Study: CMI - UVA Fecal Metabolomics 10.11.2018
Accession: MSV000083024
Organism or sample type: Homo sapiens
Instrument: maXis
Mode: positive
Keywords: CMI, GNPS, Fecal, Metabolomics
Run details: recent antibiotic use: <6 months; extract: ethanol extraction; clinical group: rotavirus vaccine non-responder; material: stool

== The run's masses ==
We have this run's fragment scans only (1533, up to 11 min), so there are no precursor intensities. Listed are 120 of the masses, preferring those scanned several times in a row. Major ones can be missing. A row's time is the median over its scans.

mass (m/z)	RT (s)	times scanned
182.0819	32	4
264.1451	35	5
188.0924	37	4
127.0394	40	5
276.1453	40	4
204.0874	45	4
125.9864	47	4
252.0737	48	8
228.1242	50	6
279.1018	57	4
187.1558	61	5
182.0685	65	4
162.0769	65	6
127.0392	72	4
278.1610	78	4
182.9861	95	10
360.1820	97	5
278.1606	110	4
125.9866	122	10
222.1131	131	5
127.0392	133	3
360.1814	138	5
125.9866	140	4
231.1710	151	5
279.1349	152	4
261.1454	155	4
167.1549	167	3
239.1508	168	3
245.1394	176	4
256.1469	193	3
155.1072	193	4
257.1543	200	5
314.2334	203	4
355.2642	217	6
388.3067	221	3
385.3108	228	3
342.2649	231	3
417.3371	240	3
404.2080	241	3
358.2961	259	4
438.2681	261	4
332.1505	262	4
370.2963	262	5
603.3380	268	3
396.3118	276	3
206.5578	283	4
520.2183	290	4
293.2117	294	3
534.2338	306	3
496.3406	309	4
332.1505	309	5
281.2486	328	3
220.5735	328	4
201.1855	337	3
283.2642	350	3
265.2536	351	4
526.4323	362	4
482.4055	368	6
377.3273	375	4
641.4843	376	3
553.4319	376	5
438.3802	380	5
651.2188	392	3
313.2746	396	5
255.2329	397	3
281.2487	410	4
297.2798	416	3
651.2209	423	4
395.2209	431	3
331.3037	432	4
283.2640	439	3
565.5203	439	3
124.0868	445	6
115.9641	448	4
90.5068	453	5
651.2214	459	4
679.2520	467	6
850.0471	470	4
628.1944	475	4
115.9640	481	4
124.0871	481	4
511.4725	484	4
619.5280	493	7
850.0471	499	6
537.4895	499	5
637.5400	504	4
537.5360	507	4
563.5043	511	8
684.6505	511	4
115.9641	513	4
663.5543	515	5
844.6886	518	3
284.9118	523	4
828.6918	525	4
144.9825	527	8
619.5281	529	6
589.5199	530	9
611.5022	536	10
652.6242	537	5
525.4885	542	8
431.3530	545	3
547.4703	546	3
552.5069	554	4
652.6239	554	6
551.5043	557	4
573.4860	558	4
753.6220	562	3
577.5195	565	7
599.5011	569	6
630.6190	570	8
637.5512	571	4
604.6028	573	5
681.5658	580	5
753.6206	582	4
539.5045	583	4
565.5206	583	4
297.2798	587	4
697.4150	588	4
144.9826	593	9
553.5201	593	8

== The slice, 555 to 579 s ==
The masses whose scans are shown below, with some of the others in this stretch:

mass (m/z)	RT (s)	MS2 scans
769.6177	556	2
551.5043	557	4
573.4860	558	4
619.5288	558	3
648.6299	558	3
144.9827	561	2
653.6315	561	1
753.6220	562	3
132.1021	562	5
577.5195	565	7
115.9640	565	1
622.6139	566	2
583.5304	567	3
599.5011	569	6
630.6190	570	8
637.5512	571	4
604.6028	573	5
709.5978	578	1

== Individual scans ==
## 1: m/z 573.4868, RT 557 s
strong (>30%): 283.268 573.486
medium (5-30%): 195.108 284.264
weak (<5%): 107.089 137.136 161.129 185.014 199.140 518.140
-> The ion is C35H66NaO4+. This ion alone may not settle the call.

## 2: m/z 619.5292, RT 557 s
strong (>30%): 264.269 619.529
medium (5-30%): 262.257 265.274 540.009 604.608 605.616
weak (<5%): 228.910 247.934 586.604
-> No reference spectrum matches. No confident formula.

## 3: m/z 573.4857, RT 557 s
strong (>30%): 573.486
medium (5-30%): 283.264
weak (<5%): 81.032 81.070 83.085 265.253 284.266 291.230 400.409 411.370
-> Best ion formula, uncertain: C35H66NaO4+. This ion alone may not settle the call.

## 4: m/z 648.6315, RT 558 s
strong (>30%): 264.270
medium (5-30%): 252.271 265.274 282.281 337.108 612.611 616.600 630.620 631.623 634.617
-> [M+H]+ of Cer 18:1;O2/24:1, C42H81NO3 (rule-based lipid annotation).
Fragment ions:
- 264.270 = C18H34N+
- 282.281 = C18H36NO+
- 612.611 = C42H78NO+
- 630.620 = C42H80NO2+
- 634.617 = C41H80NO3+

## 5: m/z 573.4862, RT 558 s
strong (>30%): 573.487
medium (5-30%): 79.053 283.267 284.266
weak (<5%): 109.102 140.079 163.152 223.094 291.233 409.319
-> Best ion formula, uncertain: C35H66NaO4+. This ion alone may not settle the call.

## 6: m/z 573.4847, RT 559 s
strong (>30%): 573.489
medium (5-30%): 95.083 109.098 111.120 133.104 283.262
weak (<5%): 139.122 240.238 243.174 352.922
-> Best ion formula, uncertain: C35H66NaO4+. This ion alone may not settle the call.

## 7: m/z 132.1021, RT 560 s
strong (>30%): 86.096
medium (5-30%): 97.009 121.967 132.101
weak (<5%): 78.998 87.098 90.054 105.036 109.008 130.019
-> Tentatively Leucine, CC(C)CC(N)C(=O)O or a related isomer (C6H13NO2, [M+H]+). Likely class: Carboxylic acids and derivatives.
Fragment ions:
- 86.096 = C5H12N+
- 132.101 = C6H14NO2+ (precursor)

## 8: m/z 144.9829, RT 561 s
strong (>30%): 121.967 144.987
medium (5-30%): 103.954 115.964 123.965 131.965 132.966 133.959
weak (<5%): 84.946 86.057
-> Likely inorganic or metal-containing ion.

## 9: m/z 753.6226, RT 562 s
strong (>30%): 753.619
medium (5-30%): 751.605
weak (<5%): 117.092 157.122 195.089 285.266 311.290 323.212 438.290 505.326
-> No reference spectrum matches. No confident formula. Fragments with one fitting formula: 117.092 C6H13O2+.

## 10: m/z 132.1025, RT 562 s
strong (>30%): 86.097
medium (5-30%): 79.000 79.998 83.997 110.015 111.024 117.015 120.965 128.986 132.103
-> C6H14NO2+; most likely C6H13NO2 as [M+H]+. No structure assigned. Likely class: Carboxylic acids and derivatives. A better scan would help confirm this.
Fragment ions:
- 86.097 = C5H12N+
- 132.103 = C6H14NO2+ (precursor)
Possible structures for C6H13NO2 [M+H]+ (probability):
- Leucine, CC(C)CC(N)C(=O)O: 0.47
- Isoleucine, CCC(C)C(N)C(=O)O: 0.06
- not listed: 0.47

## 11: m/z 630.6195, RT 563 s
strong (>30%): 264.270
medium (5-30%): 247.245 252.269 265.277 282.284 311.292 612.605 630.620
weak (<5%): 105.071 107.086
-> The ion is C42H80NO2+. This ion alone may not settle the call.
Fragment ions:
- 107.086 = C8H11+
- 252.269 = C17H34N+
- 264.270 = C18H34N+
- 630.620 = C42H80NO2+ (precursor)

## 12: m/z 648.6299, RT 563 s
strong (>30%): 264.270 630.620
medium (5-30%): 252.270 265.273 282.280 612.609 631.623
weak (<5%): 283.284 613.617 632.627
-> Level 3: Cer 18:1;O2/24:1 | C42H81NO3 | [M+H]+. Double-bond positions are not determined.
Fragment ions:
- 252.270 = C17H34N+
- 264.270 = C18H34N+
- 282.280 = C18H36NO+
- 612.609 = C42H78NO+
- 630.620 = C42H80NO2+

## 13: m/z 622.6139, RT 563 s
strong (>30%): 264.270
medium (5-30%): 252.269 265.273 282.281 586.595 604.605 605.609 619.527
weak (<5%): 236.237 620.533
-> Fragments are those of a ceramide. Mass fits Cer 18:1;O2/22:0, C40H79NO3, as [M+H]+.
Fragment ions:
- 252.269 = C17H34N+
- 264.270 = C18H34N+
- 586.595 = C40H76NO+
- 604.605 = C40H78NO2+

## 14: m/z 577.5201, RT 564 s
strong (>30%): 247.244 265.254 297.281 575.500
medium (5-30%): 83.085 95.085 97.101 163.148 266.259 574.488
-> The ion is C37H69O4+. A better scan would help confirm this.

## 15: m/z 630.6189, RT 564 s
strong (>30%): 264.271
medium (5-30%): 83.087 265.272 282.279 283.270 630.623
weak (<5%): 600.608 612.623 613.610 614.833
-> The ion is C42H80NO2+.

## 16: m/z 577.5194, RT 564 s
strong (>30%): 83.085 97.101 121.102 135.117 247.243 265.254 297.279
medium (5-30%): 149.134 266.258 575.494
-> The ion is C37H69O4+. Likely class: Fatty Acyls.
Fragment ions:
- 83.085 = C6H11+
- 97.101 = C7H13+
- 121.102 = C9H13+
- 135.117 = C10H15+
- 149.134 = C11H17+
- 247.243 = C18H31+
- 265.254 = C18H33O+
- 297.279 = C19H37O2+

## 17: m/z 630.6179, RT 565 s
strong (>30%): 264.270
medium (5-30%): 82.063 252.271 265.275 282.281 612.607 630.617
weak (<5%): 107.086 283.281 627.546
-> Best ion formula, uncertain: C42H80NO2+. This ion alone may not settle the call.
Fragment ions:
- 107.086 = C8H11+
- 264.270 = C18H34N+
- 612.607 = C42H78NO+
- 630.617 = C42H80NO2+ (precursor)

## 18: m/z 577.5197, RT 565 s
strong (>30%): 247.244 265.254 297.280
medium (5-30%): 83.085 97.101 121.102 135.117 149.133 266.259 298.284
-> The ion is C37H69O4+. Likely class: Fatty Acyls.
Fragment ions:
- 83.085 = C6H11+
- 97.101 = C7H13+
- 121.102 = C9H13+
- 135.117 = C10H15+
- 149.133 = C11H17+
- 265.254 = C18H33O+
- 297.280 = C19H37O2+

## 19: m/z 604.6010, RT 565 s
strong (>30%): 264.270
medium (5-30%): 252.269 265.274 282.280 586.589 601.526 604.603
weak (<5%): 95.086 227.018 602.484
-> The ion is C40H78NO2+. Likely class: Sphingolipids.
Fragment ions:
- 252.269 = C17H34N+
- 264.270 = C18H34N+
- 282.280 = C18H36NO+
- 604.603 = C40H78NO2+ (precursor)

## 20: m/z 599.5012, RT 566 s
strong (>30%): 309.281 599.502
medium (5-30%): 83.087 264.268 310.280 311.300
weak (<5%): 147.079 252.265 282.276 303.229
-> C37H68NaO4+; most likely C37H68O4 as [M+Na]+. No structure assigned. Likely class: Fatty Acyls. This ion alone may not settle the call.
Fragment ions:
- 303.229 = C18H32NaO2+
- 309.281 = C20H37O2+
- 599.502 = C37H68NaO4+ (precursor)

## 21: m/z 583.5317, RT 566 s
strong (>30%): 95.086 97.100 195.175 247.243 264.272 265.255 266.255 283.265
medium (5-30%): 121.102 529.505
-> The ion is C36H71O5+. A better scan would help confirm this.

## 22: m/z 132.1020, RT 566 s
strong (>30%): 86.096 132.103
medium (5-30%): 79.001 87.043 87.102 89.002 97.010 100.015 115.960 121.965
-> C6H14NO2+; most likely C6H13NO2 as [M+H]+. No structure assigned. Likely class: Carboxylic acids and derivatives.
Fragment ions:
- 86.096 = C5H12N+
- 87.043 = C4H7O2+
- 132.103 = C6H14NO2+ (precursor)

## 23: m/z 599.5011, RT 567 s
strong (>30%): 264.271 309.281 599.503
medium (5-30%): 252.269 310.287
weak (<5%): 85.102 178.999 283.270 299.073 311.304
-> Best ion formula, uncertain: C34H67N2O6+. A better scan would help confirm this.

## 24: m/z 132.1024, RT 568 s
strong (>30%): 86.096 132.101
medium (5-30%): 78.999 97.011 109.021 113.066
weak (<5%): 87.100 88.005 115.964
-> C6H14NO2+; most likely C6H13NO2 as [M+H]+. No structure assigned. Likely class: Carboxylic acids and derivatives. A better scan would help confirm this.
Fragment ions:
- 86.096 = C5H12N+
- 132.101 = C6H14NO2+ (precursor)
Possible structures for C6H13NO2 [M+H]+ (probability):
- Leucine, CC(C)CC(N)C(=O)O: 0.16
- Isoleucine, CCC(C)C(N)C(=O)O: 0.04
- not listed: 0.80

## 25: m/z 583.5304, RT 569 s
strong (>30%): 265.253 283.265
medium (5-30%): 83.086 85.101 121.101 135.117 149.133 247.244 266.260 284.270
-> C36H71O5+; most likely C36H70O5 as [M+H]+. No structure assigned. Likely class: Fatty Acyls.
Fragment ions:
- 83.086 = C6H11+
- 85.101 = C6H13+
- 121.101 = C9H13+
- 135.117 = C10H15+
- 149.133 = C11H17+
- 265.253 = C18H33O+
Possible structures for C36H70O5 [M+H]+ (probability):
- 12-(12-hydroxyoctadecanoyloxy)octadecanoic acid, CCCCCCC(O)CCCCCCCCCCC(=O)OC(CCCCCC)CCCCCCCCCCC(=O)O: 0.13
- 12-(7-hydroxyoctadecanoyloxy)octadecanoic acid, CCCCCCCCCCCC(O)CCCCCC(=O)OC(CCCCCC)CCCCCCCCCCC(=O)O: 0.06
- not listed: 0.81

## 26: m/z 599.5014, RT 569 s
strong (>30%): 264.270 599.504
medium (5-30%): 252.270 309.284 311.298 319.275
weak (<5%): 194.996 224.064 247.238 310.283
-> The ion is C37H68NaO4+. This ion alone may not settle the call.

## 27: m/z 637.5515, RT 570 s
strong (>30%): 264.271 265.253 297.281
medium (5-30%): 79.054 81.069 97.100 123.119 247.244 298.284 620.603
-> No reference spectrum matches. No confident formula. Fragments with one fitting formula: 81.069 C6H9+, 79.054 C6H7+.

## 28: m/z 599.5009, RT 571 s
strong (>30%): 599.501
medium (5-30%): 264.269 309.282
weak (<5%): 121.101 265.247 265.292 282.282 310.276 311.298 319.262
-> The ion is C37H68NaO4+. This ion alone may not settle the call.

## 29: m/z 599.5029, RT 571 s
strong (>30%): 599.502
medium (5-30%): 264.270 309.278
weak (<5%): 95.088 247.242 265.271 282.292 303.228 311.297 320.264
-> Best ion formula, uncertain: C34H67N2O6+. A better scan would help confirm this.
Fragment ions:
- 247.242 = C18H31+
- 264.270 = C18H34N+
- 303.228 = C15H31N2O4+
- 311.297 = C20H39O2+
- 599.502 = C34H67N2O6+ (precursor)
Possible structures for C34H63NO6 [M+NH4]+ (probability):
- CCCCCCCCCCCCCC=CC(O)C(COC(=O)CCC(=O)COCC)NC(=O)CCCCCCCC: 0.10
- not listed: 0.90

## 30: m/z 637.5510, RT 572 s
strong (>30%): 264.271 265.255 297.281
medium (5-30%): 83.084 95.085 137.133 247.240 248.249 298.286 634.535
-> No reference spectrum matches. No confident formula. Fragments with one fitting formula: 137.133 C10H17+, 95.085 C7H11+.

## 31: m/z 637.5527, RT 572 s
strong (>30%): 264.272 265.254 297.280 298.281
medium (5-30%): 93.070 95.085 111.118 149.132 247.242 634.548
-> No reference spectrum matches. No confident formula. Fragments with one fitting formula: 149.132 C11H17+, 111.118 C8H15+, 95.085 C7H11+, 93.070 C7H9+.

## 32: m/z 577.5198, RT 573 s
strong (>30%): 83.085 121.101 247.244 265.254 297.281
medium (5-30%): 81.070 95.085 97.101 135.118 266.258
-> Elutes with scan 20, and the two masses fit one molecule, C37H68O4, as [M+Na]+ there and [M+H]+ here. The ion is then C37H69O4+.
Fragment ions:
- 81.070 = C6H9+
- 83.085 = C6H11+
- 95.085 = C7H11+
- 97.101 = C7H13+
- 121.101 = C9H13+
- 135.118 = C10H15+
- 265.254 = C18H33O+
- 297.281 = C19H37O2+

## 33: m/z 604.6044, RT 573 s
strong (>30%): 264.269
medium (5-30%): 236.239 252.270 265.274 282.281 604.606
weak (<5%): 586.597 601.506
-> Cer 18:1;O2/22:0, C40H79NO3, [M+H-H2O]+; ceramide by its class-specific fragments.
Fragment ions:
- 236.239 = C16H30N+
- 252.270 = C17H34N+
- 264.269 = C18H34N+
- 282.281 = C18H36NO+
- 604.606 = C40H78NO2+ (precursor)

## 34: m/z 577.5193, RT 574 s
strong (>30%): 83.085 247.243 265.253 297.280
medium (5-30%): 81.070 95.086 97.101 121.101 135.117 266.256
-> Elutes with scan 20, and together they fit one molecule, C37H68O4, as [M+Na]+ there and [M+H]+ here. The ion is then C37H69O4+.
Fragment ions:
- 81.070 = C6H9+
- 83.085 = C6H11+
- 95.086 = C7H11+
- 97.101 = C7H13+
- 121.101 = C9H13+
- 135.117 = C10H15+
- 247.243 = C18H31+
- 265.253 = C18H33O+
- 297.280 = C19H37O2+

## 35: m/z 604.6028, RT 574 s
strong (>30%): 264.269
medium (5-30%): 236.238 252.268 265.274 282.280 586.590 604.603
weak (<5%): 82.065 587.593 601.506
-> Fragments are those of a ceramide. Mass fits Cer 18:1;O2/22:0, C40H79NO3, as [M+H-H2O]+. Double-bond positions are not determined.
Fragment ions:
- 236.238 = C16H30N+
- 252.268 = C17H34N+
- 264.269 = C18H34N+
- 282.280 = C18H36NO+
- 586.590 = C40H76NO+
- 604.603 = C40H78NO2+ (precursor)

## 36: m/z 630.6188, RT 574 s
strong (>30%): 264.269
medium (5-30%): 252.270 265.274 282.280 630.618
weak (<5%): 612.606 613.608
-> The ion is C42H80NO2+. Likely class: Sphingolipids.
Fragment ions:
- 252.270 = C17H34N+
- 264.269 = C18H34N+
- 282.280 = C18H36NO+
- 612.606 = C42H78NO+
- 630.618 = C42H80NO2+ (precursor)

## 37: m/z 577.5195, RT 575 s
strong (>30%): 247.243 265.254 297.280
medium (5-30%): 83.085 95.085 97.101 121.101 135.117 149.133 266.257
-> Comes out with scan 20, and the two masses fit one molecule, C37H68O4, as [M+Na]+ there and [M+H]+ here. The ion is then C37H69O4+.
Fragment ions:
- 83.085 = C6H11+
- 95.085 = C7H11+
- 97.101 = C7H13+
- 121.101 = C9H13+
- 135.117 = C10H15+
- 149.133 = C11H17+
- 247.243 = C18H31+
- 265.254 = C18H33O+
- 297.280 = C19H37O2+

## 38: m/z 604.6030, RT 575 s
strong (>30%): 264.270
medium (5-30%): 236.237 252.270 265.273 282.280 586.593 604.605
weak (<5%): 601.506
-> Fragments are those of a ceramide. Mass fits Cer 18:1;O2/22:0, C40H79NO3, as [M+H-H2O]+.
Fragment ions:
- 236.237 = C16H30N+
- 252.270 = C17H34N+
- 264.270 = C18H34N+
- 282.280 = C18H36NO+
- 586.593 = C40H76NO+
- 604.605 = C40H78NO2+ (precursor)

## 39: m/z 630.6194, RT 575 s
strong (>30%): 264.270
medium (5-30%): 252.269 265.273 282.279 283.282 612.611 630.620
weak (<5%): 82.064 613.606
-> The ion is C42H80NO2+. Likely class: Sphingolipids.
Fragment ions:
- 252.269 = C17H34N+
- 264.270 = C18H34N+
- 282.279 = C18H36NO+
- 612.611 = C42H78NO+
- 630.620 = C42H80NO2+ (precursor)

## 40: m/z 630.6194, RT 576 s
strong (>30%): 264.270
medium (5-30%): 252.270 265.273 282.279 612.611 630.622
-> The ion is C42H80NO2+. Likely class: Sphingolipids.
Fragment ions:
- 252.270 = C17H34N+
- 264.270 = C18H34N+
- 282.279 = C18H36NO+
- 612.611 = C42H78NO+
- 630.622 = C42H80NO2+ (precursor)

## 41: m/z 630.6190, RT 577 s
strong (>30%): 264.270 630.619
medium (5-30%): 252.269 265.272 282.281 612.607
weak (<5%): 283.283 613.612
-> The ion is C42H80NO2+. Likely class: Sphingolipids.
Fragment ions:
- 252.269 = C17H34N+
- 264.270 = C18H34N+
- 612.607 = C42H78NO+
- 630.619 = C42H80NO2+ (precursor)

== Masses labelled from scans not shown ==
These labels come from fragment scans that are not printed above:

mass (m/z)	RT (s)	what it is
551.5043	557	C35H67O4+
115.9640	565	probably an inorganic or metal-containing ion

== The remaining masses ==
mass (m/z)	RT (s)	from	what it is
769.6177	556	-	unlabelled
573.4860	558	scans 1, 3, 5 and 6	probably C35H66NaO4+
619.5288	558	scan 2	unlabelled
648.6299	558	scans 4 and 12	Cer 18:1;O2/24:1, C42H81NO3 [M+H]+
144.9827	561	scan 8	probably an inorganic or metal-containing ion
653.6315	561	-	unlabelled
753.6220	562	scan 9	unlabelled
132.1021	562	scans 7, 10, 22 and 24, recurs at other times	tentatively Leucine or an isomer, C6H13NO2 [M+H]+ (perhaps background, or a peak's tail)
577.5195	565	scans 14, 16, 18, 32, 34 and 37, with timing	probably [M+H]+ of the molecule that gives 599.5011 (C37H68O4)
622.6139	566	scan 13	Cer 18:1;O2/22:0, C40H79NO3 [M+H]+
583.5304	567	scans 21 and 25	probably C36H70O5 [M+H]+
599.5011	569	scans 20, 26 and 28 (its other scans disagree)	probably C37H68O4 [M+Na]+
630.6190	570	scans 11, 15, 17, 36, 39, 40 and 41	probably C42H80NO2+
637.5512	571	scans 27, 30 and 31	unlabelled
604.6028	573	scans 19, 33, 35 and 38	Cer 18:1;O2/22:0, C40H79NO3 [M+H-H2O]+
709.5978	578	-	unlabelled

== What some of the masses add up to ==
- At 569 s, 2 masses probably come from one molecule, C37H68O4: 599.5011 [M+Na]+ and 577.5195 [M+H]+.